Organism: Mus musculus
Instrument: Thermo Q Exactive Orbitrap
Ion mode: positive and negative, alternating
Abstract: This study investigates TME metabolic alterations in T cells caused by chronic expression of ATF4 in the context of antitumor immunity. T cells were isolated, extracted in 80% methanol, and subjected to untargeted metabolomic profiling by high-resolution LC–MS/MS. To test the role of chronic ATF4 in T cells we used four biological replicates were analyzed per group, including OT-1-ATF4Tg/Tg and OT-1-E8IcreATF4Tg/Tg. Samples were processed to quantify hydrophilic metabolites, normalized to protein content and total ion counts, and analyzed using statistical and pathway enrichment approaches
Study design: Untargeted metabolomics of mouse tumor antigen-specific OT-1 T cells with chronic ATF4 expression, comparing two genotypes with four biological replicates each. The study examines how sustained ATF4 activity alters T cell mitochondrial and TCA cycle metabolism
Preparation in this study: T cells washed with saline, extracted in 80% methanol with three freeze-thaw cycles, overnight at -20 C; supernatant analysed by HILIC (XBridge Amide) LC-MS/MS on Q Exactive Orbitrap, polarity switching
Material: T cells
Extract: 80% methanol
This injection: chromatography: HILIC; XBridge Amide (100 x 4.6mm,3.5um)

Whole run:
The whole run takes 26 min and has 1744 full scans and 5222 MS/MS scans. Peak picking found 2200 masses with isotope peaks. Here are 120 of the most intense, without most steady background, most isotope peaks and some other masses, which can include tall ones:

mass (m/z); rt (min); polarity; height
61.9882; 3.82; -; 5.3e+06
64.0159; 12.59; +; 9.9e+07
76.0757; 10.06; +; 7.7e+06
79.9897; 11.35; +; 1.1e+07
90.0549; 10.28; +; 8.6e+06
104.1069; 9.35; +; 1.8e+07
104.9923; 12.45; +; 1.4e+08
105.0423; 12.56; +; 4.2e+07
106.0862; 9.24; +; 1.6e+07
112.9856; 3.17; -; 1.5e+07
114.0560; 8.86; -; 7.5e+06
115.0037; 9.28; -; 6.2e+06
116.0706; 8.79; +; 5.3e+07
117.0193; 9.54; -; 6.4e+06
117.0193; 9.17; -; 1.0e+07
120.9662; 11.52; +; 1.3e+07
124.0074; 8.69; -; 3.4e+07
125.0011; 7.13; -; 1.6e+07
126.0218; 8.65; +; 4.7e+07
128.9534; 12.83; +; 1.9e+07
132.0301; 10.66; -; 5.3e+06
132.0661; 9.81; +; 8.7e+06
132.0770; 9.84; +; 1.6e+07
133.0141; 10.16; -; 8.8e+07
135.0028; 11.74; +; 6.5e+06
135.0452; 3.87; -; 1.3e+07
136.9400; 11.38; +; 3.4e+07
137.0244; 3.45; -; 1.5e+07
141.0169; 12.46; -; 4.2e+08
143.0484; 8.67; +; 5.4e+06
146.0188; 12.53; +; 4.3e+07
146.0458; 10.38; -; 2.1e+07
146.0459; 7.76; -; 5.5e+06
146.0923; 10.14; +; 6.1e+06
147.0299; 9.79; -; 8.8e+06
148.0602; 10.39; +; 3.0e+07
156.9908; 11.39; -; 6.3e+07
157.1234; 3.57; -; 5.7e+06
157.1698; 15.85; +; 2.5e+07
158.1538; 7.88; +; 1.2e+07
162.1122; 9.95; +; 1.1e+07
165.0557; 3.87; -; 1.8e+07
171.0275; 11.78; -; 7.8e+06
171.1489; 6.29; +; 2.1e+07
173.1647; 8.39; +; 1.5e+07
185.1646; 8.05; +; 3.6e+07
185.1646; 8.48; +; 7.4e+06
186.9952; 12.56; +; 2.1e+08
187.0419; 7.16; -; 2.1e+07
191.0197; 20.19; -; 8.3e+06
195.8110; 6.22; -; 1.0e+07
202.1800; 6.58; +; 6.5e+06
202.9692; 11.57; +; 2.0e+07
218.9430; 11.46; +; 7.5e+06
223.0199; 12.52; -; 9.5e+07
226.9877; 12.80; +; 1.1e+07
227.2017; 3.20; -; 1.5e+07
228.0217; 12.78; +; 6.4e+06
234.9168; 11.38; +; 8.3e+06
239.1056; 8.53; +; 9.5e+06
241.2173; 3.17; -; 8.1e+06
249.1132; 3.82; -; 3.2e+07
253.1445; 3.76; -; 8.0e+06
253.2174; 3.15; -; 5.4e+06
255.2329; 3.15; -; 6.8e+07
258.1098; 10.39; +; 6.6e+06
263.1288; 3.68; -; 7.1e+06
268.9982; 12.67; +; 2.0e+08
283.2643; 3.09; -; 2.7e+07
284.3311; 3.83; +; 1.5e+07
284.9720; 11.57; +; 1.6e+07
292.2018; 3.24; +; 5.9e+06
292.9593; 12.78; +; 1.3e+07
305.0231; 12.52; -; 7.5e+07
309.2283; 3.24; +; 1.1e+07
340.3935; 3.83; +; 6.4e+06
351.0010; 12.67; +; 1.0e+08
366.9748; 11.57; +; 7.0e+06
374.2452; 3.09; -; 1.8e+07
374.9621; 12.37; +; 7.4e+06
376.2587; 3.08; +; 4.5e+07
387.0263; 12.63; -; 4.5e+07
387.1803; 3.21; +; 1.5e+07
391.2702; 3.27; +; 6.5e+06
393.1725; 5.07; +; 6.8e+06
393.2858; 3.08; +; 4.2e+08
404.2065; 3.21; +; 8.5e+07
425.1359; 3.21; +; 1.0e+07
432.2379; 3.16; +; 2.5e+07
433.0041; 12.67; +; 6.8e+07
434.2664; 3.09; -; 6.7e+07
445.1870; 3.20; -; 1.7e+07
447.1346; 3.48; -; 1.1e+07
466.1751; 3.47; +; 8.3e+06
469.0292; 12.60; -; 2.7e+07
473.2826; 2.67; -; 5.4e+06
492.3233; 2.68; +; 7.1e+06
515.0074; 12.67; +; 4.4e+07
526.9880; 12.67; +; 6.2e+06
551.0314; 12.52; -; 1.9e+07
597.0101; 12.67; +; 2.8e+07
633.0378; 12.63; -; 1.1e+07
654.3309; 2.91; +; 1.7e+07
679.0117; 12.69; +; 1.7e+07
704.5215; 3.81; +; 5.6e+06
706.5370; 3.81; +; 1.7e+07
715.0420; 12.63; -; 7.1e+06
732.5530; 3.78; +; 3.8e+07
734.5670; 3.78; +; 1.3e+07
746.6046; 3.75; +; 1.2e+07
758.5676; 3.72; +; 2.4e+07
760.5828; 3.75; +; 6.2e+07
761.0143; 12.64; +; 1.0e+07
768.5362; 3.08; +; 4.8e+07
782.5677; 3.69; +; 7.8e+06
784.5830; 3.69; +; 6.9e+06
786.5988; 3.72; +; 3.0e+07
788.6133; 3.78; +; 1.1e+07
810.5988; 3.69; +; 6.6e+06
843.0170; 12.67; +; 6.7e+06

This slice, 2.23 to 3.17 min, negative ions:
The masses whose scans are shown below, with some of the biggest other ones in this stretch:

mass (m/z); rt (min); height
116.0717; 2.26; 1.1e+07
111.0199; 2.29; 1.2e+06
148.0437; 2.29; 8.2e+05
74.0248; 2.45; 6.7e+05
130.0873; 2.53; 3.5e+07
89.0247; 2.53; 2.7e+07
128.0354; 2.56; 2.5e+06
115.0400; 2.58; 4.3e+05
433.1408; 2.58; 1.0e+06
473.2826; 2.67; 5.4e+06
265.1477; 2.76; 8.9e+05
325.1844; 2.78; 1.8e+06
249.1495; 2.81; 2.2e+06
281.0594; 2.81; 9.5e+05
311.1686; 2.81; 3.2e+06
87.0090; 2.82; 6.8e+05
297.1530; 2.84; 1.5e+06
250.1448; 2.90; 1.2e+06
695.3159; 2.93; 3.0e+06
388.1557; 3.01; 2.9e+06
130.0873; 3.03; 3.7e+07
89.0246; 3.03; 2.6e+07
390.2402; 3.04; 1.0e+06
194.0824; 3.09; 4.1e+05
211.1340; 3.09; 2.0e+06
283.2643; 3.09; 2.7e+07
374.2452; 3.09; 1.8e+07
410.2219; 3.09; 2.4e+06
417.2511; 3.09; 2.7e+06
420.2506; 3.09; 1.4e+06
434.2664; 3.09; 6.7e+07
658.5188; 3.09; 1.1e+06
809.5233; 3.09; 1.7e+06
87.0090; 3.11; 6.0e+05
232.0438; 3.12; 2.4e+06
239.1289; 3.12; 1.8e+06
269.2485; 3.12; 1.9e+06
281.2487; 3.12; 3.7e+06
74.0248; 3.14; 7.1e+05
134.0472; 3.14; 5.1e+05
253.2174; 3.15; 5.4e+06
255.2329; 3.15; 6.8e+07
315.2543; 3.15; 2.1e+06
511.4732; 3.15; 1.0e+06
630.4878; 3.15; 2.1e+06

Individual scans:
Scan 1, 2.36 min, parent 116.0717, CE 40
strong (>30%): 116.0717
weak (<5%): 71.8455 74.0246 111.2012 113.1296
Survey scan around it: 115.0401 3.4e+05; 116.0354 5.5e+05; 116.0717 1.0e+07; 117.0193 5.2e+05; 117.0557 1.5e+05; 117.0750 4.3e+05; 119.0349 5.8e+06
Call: Ion formula C5H10NO2-; adduct and structure open. A better scan would help confirm this.

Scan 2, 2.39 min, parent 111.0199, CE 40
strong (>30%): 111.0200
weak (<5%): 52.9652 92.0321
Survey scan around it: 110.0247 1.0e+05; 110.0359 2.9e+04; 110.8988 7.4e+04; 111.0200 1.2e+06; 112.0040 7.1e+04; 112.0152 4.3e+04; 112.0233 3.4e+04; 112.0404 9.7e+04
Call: Ion formula C4H3N2O2-; adduct and structure open. A better scan would help confirm this.

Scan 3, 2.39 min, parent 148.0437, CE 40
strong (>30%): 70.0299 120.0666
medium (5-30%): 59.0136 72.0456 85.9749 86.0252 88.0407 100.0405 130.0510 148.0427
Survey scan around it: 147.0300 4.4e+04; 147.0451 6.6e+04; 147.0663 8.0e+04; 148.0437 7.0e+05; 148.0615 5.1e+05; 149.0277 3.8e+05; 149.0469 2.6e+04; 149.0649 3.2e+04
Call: Ion formula C5H10NO2S-; adduct and structure open. Estimated probability 0.94.
Fragment ions: 148.0427 precursor | 100.0405 C4H6NO2- (CH4S lost) | 88.0407 C3H6NO2- (C2H4S lost) | 86.0252 C3H4NO2- (C2H6S lost) | 72.0456 C3H6NO- (C2H4OS lost) | 70.0299 C3H4NO- (C2H6OS lost) | 59.0136 C2H3O2- (C3H7NS lost)

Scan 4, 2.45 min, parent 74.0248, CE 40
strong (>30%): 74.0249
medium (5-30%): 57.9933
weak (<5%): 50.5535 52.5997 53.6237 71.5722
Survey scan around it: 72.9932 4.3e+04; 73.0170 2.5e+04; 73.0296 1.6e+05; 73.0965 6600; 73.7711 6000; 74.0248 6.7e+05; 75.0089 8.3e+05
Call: C2H4NO2-; most likely C2H5NO2 as [M-H]-. No structure assigned. Estimated probability 0.73. Likely class: Carboxylic acids and derivatives. A better scan would help confirm this.
Fragment ions: 74.0249 precursor | 57.9933 CNO2- (CH4 lost)
Structure candidates for C2H5NO2 [M-H]-, most likely first: Acetohydroxamic acid, CC(=O)NO 0.37 | Glycine, NCC(=O)O 0.03 | something else 0.60

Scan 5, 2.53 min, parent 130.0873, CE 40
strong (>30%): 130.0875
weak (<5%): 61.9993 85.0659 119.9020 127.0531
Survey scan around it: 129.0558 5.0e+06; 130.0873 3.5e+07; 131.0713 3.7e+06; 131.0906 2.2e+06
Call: Ion formula C6H12NO2-; adduct and structure open.

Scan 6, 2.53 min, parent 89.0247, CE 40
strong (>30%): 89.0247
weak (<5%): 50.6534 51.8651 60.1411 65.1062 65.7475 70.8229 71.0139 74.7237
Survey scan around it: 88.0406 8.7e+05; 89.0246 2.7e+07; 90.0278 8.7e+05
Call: Ion formula C3H5O3-; adduct and structure open. A better scan would help confirm this.

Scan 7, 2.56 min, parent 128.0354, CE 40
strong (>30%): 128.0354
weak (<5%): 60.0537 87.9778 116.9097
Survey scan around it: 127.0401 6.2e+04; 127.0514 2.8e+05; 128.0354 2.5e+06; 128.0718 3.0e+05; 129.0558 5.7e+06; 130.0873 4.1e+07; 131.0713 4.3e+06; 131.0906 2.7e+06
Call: Best ion formula, uncertain: C5H6NO3-.

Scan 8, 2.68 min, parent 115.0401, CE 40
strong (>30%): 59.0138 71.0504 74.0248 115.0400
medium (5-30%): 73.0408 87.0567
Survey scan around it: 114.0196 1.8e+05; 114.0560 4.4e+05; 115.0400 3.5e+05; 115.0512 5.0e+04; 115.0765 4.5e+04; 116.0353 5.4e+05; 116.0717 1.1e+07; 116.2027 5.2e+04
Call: Ion formula C5H7O3-; adduct and structure open.

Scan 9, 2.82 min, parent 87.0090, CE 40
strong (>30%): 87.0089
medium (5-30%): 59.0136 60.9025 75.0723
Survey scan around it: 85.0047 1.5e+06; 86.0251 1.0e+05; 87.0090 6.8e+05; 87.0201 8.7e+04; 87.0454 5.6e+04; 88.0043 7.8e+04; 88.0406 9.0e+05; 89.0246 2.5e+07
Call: Best ion formula, uncertain: C3H3O3-.

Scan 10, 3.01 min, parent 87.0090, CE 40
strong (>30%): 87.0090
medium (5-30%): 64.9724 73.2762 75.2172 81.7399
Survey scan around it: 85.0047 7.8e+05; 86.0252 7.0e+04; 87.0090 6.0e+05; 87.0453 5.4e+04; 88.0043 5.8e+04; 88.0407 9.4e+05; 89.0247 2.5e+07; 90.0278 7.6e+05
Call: Ion formula C3H3O3-; adduct and structure open. A better scan would help confirm this.

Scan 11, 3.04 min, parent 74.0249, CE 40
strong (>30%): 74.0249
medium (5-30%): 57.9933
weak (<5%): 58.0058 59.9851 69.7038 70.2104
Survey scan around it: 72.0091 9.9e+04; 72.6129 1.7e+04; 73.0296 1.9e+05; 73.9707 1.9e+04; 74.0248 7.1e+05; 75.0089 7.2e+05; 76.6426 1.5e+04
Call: Best ion formula, uncertain: C2H4NO2-. Estimated probability 0.62.
Fragment ions: 74.0249 precursor | 57.9933 CNO2- (CH4 lost)
Structure candidates for C2H5NO2 [M-H]-, most likely first: Acetohydroxamic acid, CC(=O)NO 0.49 | something else 0.51

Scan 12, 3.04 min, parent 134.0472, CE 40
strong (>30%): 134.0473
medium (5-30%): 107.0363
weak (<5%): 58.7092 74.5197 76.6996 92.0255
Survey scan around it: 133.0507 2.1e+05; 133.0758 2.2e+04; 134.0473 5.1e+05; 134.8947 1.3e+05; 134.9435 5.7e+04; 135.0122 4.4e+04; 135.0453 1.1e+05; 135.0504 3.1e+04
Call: Ion formula C5H4N5-; adduct and structure open. Estimated probability 1.00.
Fragment ions: 134.0473 precursor | 107.0363 C4H3N4- (HCN lost) | 92.0255 C4H2N3- (CH2N2 lost)

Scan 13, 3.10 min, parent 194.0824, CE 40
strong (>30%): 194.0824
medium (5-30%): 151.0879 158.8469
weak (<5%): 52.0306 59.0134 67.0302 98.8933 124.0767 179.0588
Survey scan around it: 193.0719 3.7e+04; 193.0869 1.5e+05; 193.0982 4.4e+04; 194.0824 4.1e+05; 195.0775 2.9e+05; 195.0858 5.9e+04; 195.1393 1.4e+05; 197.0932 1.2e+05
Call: Fragments with one fitting formula: 124.0767 C7H10NO-, 59.0134 C2H3O2-.

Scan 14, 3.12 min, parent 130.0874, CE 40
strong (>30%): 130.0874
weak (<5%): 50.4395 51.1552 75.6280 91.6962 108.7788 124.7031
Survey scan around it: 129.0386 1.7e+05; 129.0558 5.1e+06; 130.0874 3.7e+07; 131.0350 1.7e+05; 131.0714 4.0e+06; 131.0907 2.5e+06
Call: Best ion formula, uncertain: C6H12NO2-. A better scan would help confirm this.

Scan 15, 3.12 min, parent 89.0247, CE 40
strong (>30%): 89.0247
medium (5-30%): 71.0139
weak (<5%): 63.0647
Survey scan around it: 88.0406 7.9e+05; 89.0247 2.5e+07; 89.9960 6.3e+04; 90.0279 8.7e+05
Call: Ion formula C3H5O3-; adduct and structure open. Possibly formed in the source. Estimated probability 0.95.
Fragment ions: 89.0247 precursor | 71.0139 C3H3O2- (H2O lost)

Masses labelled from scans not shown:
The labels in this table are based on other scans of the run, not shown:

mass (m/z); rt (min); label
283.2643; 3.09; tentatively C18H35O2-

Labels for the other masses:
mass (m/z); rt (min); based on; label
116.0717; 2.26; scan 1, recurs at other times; probably C5H10NO2- (perhaps background, or a peak's tail)
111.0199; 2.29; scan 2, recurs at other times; probably C4H3N2O2- (perhaps background, or a peak's tail)
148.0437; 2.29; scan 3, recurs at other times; C5H10NO2S- (perhaps background, or a peak's tail)
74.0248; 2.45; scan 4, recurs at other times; probably C2H5NO2 [M-H]- (perhaps background, or a peak's tail)
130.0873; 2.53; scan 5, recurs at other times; probably C6H12NO2- (perhaps background, or a peak's tail)
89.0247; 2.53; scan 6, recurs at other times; probably C3H5O3- (perhaps background, or a peak's tail)
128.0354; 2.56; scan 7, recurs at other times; tentatively C5H6NO3- (perhaps background, or a peak's tail)
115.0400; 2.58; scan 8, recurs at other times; probably C5H7O3- (perhaps background, or a peak's tail)
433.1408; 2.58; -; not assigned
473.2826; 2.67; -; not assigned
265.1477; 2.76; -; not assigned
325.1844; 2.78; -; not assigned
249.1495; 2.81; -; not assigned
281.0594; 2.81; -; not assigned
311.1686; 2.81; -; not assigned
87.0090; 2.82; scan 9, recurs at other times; tentatively C3H3O3- (perhaps background, or a peak's tail)
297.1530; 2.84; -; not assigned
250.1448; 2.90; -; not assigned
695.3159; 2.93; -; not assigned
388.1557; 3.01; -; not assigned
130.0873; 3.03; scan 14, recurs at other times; tentatively C6H12NO2- (perhaps background, or a peak's tail)
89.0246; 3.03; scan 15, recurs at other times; probably C3H5O3- (perhaps background, or a peak's tail)
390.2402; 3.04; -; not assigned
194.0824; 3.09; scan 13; not assigned
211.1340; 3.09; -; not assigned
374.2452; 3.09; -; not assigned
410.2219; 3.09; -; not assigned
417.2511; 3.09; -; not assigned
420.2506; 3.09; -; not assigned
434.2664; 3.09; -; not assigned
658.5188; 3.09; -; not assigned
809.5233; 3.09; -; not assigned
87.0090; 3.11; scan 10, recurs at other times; probably C3H3O3- (perhaps background, or a peak's tail)
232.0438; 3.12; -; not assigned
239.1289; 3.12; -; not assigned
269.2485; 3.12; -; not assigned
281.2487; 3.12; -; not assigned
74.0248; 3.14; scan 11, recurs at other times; tentatively C2H4NO2- (perhaps background, or a peak's tail)
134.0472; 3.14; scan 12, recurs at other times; C5H4N5- (perhaps background, or a peak's tail)
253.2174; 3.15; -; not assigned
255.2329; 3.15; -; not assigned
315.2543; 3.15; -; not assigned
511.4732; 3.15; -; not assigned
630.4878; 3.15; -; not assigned